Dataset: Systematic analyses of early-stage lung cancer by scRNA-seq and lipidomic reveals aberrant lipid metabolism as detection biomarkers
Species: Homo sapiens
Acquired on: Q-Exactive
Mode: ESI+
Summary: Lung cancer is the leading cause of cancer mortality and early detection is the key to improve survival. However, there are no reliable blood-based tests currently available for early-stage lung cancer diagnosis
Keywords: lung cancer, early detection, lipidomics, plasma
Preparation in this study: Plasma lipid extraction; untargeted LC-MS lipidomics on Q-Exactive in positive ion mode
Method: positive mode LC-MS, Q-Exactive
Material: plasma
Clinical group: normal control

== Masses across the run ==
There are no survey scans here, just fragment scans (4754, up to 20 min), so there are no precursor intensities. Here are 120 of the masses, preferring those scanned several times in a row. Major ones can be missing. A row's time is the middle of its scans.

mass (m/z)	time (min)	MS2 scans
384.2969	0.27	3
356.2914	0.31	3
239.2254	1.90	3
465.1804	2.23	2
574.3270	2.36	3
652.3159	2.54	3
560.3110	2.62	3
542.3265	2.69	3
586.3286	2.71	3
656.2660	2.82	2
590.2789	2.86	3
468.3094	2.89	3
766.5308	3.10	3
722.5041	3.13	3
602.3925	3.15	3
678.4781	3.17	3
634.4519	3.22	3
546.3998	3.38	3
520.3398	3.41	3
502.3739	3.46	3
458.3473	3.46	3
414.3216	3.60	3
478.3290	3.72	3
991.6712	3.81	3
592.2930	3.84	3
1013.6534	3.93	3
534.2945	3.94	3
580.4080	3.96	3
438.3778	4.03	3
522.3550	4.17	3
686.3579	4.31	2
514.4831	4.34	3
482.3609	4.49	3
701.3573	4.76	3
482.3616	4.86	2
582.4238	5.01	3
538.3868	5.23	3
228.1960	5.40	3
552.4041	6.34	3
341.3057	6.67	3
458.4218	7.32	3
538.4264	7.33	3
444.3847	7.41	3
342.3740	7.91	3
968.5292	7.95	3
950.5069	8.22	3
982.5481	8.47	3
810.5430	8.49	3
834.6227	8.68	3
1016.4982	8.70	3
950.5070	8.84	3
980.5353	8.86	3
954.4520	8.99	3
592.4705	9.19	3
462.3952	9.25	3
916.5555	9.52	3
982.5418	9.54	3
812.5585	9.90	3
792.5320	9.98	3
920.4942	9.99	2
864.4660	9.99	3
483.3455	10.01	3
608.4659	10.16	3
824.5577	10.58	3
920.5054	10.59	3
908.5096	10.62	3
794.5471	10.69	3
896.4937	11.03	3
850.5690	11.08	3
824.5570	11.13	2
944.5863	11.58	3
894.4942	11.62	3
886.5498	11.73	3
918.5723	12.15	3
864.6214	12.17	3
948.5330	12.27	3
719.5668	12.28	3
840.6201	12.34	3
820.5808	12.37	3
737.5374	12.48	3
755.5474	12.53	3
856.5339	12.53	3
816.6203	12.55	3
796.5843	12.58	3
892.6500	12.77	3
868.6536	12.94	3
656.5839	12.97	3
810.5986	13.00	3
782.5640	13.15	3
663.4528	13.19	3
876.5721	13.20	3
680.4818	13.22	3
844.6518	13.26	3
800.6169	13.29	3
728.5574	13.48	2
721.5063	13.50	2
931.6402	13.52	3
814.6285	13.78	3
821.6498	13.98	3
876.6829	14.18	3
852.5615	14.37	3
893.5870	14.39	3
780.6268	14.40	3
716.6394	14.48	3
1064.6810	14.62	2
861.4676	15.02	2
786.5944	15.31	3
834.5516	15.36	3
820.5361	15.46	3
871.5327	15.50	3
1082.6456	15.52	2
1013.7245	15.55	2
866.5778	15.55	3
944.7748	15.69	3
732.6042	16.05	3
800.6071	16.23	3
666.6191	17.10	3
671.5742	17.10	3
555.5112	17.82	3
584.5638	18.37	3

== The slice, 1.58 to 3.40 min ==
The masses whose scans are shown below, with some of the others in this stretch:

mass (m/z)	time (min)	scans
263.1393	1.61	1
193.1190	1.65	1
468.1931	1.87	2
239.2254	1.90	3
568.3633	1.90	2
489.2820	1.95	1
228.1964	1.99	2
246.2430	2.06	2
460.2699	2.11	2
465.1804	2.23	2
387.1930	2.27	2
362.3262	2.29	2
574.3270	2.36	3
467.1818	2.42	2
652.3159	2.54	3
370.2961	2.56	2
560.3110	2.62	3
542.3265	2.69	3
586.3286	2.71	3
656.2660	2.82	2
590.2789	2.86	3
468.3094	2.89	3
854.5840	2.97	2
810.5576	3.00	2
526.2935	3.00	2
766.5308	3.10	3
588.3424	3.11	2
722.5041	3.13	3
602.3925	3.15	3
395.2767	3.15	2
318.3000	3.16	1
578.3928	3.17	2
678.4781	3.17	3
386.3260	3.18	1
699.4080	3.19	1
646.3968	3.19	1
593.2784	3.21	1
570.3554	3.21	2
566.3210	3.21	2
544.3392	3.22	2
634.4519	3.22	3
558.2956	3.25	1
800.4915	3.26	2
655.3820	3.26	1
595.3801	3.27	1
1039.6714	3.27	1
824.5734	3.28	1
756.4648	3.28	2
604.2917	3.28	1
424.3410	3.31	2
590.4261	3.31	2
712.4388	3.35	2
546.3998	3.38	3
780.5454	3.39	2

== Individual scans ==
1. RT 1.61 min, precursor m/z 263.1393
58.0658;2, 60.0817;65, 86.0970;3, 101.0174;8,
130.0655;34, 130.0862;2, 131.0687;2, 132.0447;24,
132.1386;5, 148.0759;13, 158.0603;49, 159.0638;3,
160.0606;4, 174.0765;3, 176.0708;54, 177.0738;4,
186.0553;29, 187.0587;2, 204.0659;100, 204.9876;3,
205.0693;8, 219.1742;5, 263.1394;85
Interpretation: The ion is C14H19N2O3+. Confidence 1.00.
Peak formulas, by exact mass: 60.0817 = C3H10N+; 130.0655 = C9H8N+; 132.0447 = C8H6NO+; 148.0759 = C9H10NO+; 158.0603 = C10H8NO+; 176.0708 = C10H10NO2+ (C4H9NO lost); 186.0553 = C11H8NO2+; 204.0659 = C11H10NO3+ (C3H9N lost); 263.1394 = precursor

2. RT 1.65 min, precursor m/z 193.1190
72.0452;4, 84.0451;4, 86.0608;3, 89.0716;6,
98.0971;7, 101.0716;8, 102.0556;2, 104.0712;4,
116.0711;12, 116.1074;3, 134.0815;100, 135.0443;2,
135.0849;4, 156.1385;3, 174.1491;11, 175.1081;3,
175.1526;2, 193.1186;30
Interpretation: C7H17N2O4+; most likely C7H16N2O4 as [M+H]+. No structure assigned. Confidence 0.97. Likely class: Carboxylic acids and derivatives.
Peak formulas, by exact mass: 72.0452 = C3H6NO+; 84.0451 = C4H6NO+; 89.0716 = C3H9N2O+; 98.0971 = C6H12N+ (CH5NO4 lost); 101.0716 = C4H9N2O+ (C3H8O3 lost); 116.0711 = C5H10NO2+ (C2H7NO2 lost); 134.0815 = C5H12NO3+ (C2H5NO lost); 193.1186 = precursor
Possible structures for C7H16N2O4 [M+H]+ (probability): NC(=O)CCNC(CO)(CO)CO: 49%; other: 51%

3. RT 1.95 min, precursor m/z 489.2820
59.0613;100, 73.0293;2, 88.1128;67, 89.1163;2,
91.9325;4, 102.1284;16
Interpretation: Formula candidates: C23H41N2O9+ 0.12. Low-mass fragments fit 102.1284 C6H16N+, 88.1128 C5H14N+, 59.0613 C2H7N2+.

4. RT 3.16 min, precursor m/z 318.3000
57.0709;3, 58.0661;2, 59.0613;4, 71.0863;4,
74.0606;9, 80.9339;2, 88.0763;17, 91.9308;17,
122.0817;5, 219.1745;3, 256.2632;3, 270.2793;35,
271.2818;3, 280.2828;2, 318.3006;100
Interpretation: C18H40NO3+; most likely C18H39NO3 as [M+H]+. No structure assigned. Confidence 0.78.
Peak formulas, by exact mass: 57.0709 = C4H9+; 58.0661 = C3H8N+; 71.0863 = C5H11+; 74.0606 = C3H8NO+; 88.0763 = C4H10NO+; 122.0817 = C4H12NO3+; 256.2632 = C16H34NO+ (C2H6O2 lost); 270.2793 = C17H36NO+ (CH4O2 lost); 318.3006 = precursor

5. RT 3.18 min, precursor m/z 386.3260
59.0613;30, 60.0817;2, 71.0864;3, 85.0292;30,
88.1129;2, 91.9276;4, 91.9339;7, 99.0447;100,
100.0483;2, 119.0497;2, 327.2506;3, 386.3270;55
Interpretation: Best ion formula, uncertain: C22H44NO4+. Confidence 0.77. Likely class: Fatty Acyls.
Peak formulas, by exact mass: 85.0292 = C4H5O2+; 99.0447 = C5H7O2+; 386.3270 = precursor

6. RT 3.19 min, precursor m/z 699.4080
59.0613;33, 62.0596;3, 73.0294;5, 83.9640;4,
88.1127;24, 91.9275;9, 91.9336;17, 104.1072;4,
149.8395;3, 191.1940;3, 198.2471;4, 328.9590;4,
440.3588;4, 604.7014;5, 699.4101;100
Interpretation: Low-mass fragments fit 104.1072 C5H14NO+, 88.1127 C5H14N+, 73.0294 C3H5O2+, 62.0596 C2H8NO+, 59.0613 C2H7N2+.

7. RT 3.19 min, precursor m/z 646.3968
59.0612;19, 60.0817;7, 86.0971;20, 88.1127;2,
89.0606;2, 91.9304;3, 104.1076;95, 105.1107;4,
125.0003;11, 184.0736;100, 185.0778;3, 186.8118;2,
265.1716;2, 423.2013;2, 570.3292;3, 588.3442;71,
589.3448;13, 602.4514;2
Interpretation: Low-mass fragments fit 104.1076 C5H14NO+, 86.0971 C5H12N+, 60.0817 C3H10N+, 59.0612 C2H7N2+.

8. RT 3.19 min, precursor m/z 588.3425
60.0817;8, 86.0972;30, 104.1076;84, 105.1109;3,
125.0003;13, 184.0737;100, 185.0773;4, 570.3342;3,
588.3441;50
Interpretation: Low-mass fragments fit 104.1076 C5H14NO+, 86.0972 C5H12N+, 60.0817 C3H10N+.

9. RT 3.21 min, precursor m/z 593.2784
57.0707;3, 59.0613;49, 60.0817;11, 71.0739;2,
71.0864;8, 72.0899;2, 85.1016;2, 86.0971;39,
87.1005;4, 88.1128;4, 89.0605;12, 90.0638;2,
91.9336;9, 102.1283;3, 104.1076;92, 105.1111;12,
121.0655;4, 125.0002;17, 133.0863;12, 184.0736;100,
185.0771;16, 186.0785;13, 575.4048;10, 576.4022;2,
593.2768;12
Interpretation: Low-mass fragments fit 104.1076 C5H14NO+, 89.0605 C4H9O2+, 86.0971 C5H12N+, 71.0864 C5H11+, 60.0817 C3H10N+, 59.0613 C2H7N2+.

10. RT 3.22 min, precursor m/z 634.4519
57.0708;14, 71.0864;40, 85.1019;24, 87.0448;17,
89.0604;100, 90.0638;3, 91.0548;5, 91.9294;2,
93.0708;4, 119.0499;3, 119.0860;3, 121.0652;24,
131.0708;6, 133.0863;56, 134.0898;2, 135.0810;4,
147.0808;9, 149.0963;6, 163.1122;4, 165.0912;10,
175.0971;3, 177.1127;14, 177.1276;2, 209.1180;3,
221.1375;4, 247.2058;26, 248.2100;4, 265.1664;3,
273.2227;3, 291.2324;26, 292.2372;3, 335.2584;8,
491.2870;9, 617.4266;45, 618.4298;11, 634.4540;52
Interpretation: [M+NH4]+ of Nonoxynol-9 (C33H60O10); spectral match. CCCCCCCCCc1ccc(OCCOCCOCCOCCOCCOCCOCCOCCOCCO)cc1. Class: Benzenoids > Phenol ethers.
Peak formulas, by exact mass: 57.0708 = C4H9+ (piece *CCCC); 71.0864 = C5H11+ (piece *CCCCC); 85.1019 = C6H13+ (piece *CCCCCC); 87.0448 = C4H7O2+; 89.0604 = C4H9O2+ (piece *CCOCCO); 91.0548 = C7H7+ benzyl/tropylium; 93.0708 = C7H9+; 119.0499 = C8H7O+; 119.0860 = C9H11+; 121.0652 = C8H9O+; 131.0708 = C6H11O3+; 133.0863 = C6H13O3+ (piece *CCOCCOCCO); 135.0810 = C9H11O+; 147.0808 = C10H11O+; 149.0963 = C10H13O+; 163.1122 = C11H15O+; 165.0912 = C10H13O2+; 175.0971 = C8H15O4+; 177.1127 = C8H17O4+ (piece *CCOCCOCCOCCO); 209.1180 = C12H17O3+; 247.2058 = C17H27O+ (piece *CCOc1ccc(CCCCCCCCC)cc1); 273.2227 = C19H29O+; 291.2324 = C19H31O2+ (piece *CCOCCOc1ccc(CCCCCCCCC)cc1); 335.2584 = C21H35O3+ (piece *CCOCCOCCOc1ccc(CCCCCCCCC)cc1); 491.2870 = C24H43O10+ (piece *c1ccc(OCCOCCOCCOCCOCCOCCOCCOCCOCCO)cc1); 617.4266 = C33H61O10+ (NH3 lost); 634.4540 = precursor

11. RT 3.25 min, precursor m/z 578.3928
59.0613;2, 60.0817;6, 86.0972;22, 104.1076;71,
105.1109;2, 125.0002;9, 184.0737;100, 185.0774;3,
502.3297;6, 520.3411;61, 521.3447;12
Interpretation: Low-mass fragments fit 104.1076 C5H14NO+, 86.0972 C5H12N+, 60.0817 C3H10N+.

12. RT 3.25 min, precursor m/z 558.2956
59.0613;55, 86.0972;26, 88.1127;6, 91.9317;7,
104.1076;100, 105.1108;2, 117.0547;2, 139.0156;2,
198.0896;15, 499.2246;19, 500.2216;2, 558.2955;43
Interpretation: Best ion formula, uncertain: C26H50KNO7P+. Another ion of the same compound would help confirm this. Confidence 0.85.
Peak formulas, by exact mass: 86.0972 = C5H12N+; 88.1127 = C5H14N+; 104.1076 = C5H14NO+; 499.2246 = C23H41KO7P+ (C3H9N lost); 558.2955 = precursor

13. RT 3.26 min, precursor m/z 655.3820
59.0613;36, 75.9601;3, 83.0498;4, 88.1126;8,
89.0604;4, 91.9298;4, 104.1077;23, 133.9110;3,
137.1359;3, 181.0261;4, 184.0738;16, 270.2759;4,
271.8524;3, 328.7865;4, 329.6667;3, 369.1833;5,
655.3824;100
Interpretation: Comes out with scan 10, and together they fit one molecule, C33H60O10, as [M+NH4]+ there and [M+K]+ here. Going by this scan only: Low-mass fragments fit 104.1077 C5H14NO+, 89.0604 C4H9O2+, 88.1126 C5H14N+, 59.0613 C2H7N2+.

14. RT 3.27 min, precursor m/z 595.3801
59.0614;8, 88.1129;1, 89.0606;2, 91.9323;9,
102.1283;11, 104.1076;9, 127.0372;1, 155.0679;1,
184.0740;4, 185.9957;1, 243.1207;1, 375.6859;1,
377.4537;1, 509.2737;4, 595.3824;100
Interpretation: Low-mass fragments fit 104.1076 C5H14NO+, 102.1283 C6H16N+, 89.0606 C4H9O2+, 88.1129 C5H14N+, 59.0614 C2H7N2+.

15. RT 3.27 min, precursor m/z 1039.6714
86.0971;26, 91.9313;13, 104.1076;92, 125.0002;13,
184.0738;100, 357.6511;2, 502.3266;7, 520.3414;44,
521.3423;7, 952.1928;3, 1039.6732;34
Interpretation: Best ion formula, uncertain: C52H101N2O14P2+. Confidence 0.84. Likely class: Glycerophospholipids.
Peak formulas, by exact mass: 86.0971 = C5H12N+; 104.1076 = C5H14NO+; 184.0738 = C5H15NO4P+; 1039.6732 = precursor

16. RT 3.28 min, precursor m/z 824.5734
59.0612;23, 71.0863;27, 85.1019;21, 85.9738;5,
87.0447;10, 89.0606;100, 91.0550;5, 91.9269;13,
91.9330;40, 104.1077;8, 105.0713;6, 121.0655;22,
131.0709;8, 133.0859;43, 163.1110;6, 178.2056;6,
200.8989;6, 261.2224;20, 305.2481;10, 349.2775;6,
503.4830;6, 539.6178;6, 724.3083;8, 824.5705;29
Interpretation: C42H82NO14+; most likely C42H78O14 as [M+NH4]+. No structure assigned. Confidence 0.89.
Peak formulas, by exact mass: 71.0863 = C5H11+; 85.1019 = C6H13+; 87.0447 = C4H7O2+; 89.0606 = C4H9O2+; 91.0550 = C7H7+; 105.0713 = C8H9+; 121.0655 = C8H9O+; 131.0709 = C6H11O3+; 133.0859 = C6H13O3+; 261.2224 = C18H29O+; 305.2481 = C20H33O2+; 349.2775 = C22H37O3+; 503.4830 = C34H63O2+; 824.5705 = precursor
Possible structures for C42H78O14 [M+NH4]+ (probability): CCCCCCCCCCc1ccc(OCCOCCOCCOCCOCCOCCOCCOCCOCCOCCOCCOCCOCCO)cc1 (in silico): 13%; other: 87%

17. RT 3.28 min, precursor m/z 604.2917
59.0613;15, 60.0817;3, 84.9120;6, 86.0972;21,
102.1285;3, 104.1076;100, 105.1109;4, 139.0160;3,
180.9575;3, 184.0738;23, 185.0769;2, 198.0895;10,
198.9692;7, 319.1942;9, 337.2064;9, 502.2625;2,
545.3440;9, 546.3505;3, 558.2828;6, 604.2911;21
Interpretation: Best ion formula, uncertain: C28H46NO13+. This spectrum alone may not be enough to confirm it. Confidence 0.52.

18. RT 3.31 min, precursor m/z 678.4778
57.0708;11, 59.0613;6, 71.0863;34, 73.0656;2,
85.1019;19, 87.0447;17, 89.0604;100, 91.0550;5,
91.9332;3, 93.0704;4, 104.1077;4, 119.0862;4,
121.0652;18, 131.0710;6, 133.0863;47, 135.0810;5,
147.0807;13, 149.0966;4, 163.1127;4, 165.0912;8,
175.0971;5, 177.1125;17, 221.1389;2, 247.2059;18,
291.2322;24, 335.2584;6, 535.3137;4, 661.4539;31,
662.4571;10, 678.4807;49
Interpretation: C35H68NO11+; most likely C35H64O11 as [M+NH4]+. No structure assigned. Confidence 0.96. Likely class: Phenol ethers.
Peak formulas, by exact mass: 57.0708 = C4H9+; 71.0863 = C5H11+; 85.1019 = C6H13+; 87.0447 = C4H7O2+; 89.0604 = C4H9O2+; 91.0550 = C7H7+; 119.0862 = C9H11+; 121.0652 = C8H9O+; 131.0710 = C6H11O3+; 133.0863 = C6H13O3+; 135.0810 = C9H11O+; 147.0807 = C10H11O+; 165.0912 = C10H13O2+; 175.0971 = C8H15O4+; 177.1125 = C8H17O4+; 247.2059 = C17H27O+; 291.2322 = C19H31O2+; 335.2584 = C21H35O3+; 661.4539 = C35H65O11+ (NH3 lost); 678.4807 = precursor
Possible structures for C35H64O11 [M+NH4]+ (probability): CCCCCCCCCc1ccc(OCCOCCOCCOCCOCCOCCOCCOCCOCCOCCO)cc1: 29%; CCCCCCC(C)(C)c1ccc(OCCOCCOCCOCCOCCOCCOCCOCCOCCOCCO)cc1: 14%; CC(C)C(C)CC(C)(C)c1ccc(OCCOCCOCCOCCOCCOCCOCCOCCOCCOCCO)cc1: 6%; CC(C)CCCCCCc1ccc(OCCOCCOCCOCCOCCOCCOCCOCCOCCOCCO)cc1: 3%; other: 48%

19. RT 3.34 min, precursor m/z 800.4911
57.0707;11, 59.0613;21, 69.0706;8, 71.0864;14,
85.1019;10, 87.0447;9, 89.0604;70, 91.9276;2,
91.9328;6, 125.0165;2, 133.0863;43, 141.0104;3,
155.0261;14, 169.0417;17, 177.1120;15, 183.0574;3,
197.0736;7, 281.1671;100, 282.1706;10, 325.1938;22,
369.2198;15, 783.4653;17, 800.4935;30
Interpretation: Neutral losses: NH3 to 783.4653. Low-mass fragments fit 89.0604 C4H9O2+, 87.0447 C4H7O2+, 85.1019 C6H13+, 71.0864 C5H11+, 69.0706 C5H9+, 59.0613 C2H7N2+, 57.0707 C4H9+.

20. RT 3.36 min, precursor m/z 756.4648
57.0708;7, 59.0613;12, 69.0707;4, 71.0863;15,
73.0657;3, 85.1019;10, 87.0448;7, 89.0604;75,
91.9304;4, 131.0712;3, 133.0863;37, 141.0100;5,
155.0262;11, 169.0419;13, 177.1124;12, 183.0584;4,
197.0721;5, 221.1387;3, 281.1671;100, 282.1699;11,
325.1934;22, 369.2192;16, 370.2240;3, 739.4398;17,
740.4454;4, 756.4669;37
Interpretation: Formula candidates: C38H66N3O12+ 0.59. Assuming C38H66N3O12+: assigned product ions: 739.4398 C38H63N2O12+, 369.2192 C22H29N2O3+, 325.1934 C20H25N2O2+, 281.1671 C18H21N2O+, 197.0721 C12H9N2O+, 177.1124 C8H17O4+, 133.0863 C6H13O3+, 89.0604 C4H9O2+, 87.0448 C4H7O2+, 85.1019 C6H13+, 71.0863 C5H11+, 69.0707 C5H9+, 59.0613 C2H7N2+, 57.0708 C4H9+. Neutral losses: NH3 to 739.4398.

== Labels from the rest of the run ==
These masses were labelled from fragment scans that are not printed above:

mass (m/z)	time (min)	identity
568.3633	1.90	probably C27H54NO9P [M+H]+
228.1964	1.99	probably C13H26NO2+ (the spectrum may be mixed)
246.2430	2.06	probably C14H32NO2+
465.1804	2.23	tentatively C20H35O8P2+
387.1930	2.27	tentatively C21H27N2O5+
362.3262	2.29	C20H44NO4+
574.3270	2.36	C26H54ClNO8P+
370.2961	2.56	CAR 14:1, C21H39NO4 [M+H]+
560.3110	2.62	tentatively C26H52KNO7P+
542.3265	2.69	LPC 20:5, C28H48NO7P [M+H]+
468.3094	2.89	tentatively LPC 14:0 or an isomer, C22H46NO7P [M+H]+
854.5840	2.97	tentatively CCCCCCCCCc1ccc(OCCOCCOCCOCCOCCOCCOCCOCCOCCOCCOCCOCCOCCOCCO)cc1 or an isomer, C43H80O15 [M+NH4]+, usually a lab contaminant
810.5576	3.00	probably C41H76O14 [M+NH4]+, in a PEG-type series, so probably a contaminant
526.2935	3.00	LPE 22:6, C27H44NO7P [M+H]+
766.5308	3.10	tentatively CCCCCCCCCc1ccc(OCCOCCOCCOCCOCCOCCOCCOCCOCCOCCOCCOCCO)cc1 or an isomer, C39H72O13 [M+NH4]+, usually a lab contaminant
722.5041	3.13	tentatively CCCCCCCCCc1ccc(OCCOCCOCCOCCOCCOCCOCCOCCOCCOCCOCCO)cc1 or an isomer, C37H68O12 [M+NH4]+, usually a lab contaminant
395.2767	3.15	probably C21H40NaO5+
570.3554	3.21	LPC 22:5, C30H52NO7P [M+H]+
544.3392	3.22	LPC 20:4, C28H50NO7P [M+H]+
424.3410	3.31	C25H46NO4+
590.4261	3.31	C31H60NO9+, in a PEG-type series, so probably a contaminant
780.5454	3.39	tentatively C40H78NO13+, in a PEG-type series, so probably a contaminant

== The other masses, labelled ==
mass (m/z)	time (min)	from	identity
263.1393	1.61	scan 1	C14H19N2O3+
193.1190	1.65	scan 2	probably C7H16N2O4 [M+H]+
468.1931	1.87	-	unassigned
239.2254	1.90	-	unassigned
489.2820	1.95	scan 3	unassigned
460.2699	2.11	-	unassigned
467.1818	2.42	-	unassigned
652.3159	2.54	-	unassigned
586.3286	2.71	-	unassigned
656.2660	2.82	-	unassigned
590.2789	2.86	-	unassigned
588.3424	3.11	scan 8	unassigned
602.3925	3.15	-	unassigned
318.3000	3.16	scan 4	probably C18H39NO3 [M+H]+
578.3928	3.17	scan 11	unassigned
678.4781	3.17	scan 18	probably C35H64O11 [M+NH4]+, in a PEG-type series, so probably a contaminant
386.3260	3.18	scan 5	tentatively C22H44NO4+
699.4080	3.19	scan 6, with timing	probably [M+K]+ of the molecule that gives 678.4781 (C35H64O11), in a PEG-type series, so probably a contaminant
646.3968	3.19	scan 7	unassigned
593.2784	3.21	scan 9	unassigned
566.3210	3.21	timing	probably [M+Na]+ of the molecule that gives 544.3392 (LPC 20:4)
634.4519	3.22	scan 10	putatively Nonoxynol-9, C33H60O10 [M+NH4]+, usually a lab contaminant
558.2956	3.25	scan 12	tentatively C26H50KNO7P+
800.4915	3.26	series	probably an ethoxylated polymer, one of a series 44.026 Da apart in neutral mass
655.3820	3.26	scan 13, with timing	probably [M+K]+ of the molecule that gives 634.4519 (putatively Nonoxynol-9), usually a lab contaminant
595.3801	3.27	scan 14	unassigned
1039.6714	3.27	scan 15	tentatively C52H101N2O14P2+
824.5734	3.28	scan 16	probably C42H78O14 [M+NH4]+, in a PEG-type series, so probably a contaminant
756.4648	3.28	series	probably an ethoxylated polymer, one of a series 44.026 Da apart in neutral mass
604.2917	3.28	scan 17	tentatively C28H46NO13+
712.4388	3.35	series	probably an ethoxylated polymer, one of a series 44.026 Da apart in neutral mass
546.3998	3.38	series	probably an ethoxylated polymer, one of a series 44.026 Da apart in neutral mass

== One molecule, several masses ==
- At 3.17 min, 2 masses probably come from one molecule, C35H64O11, in a PEG-type series, so probably a contaminant: 678.4781 [M+NH4]+ and 699.4080 [M+K]+.
- At 3.22 min, 2 masses probably come from one molecule, LPC 20:4 (C28H50NO7P): 544.3392 [M+H]+ and 566.3210 [M+Na]+.
- At 3.22 min, 2 masses probably come from one molecule, putatively Nonoxynol-9 (C33H60O10), usually a lab contaminant: 634.4519 [M+NH4]+ and 655.3820 [M+K]+.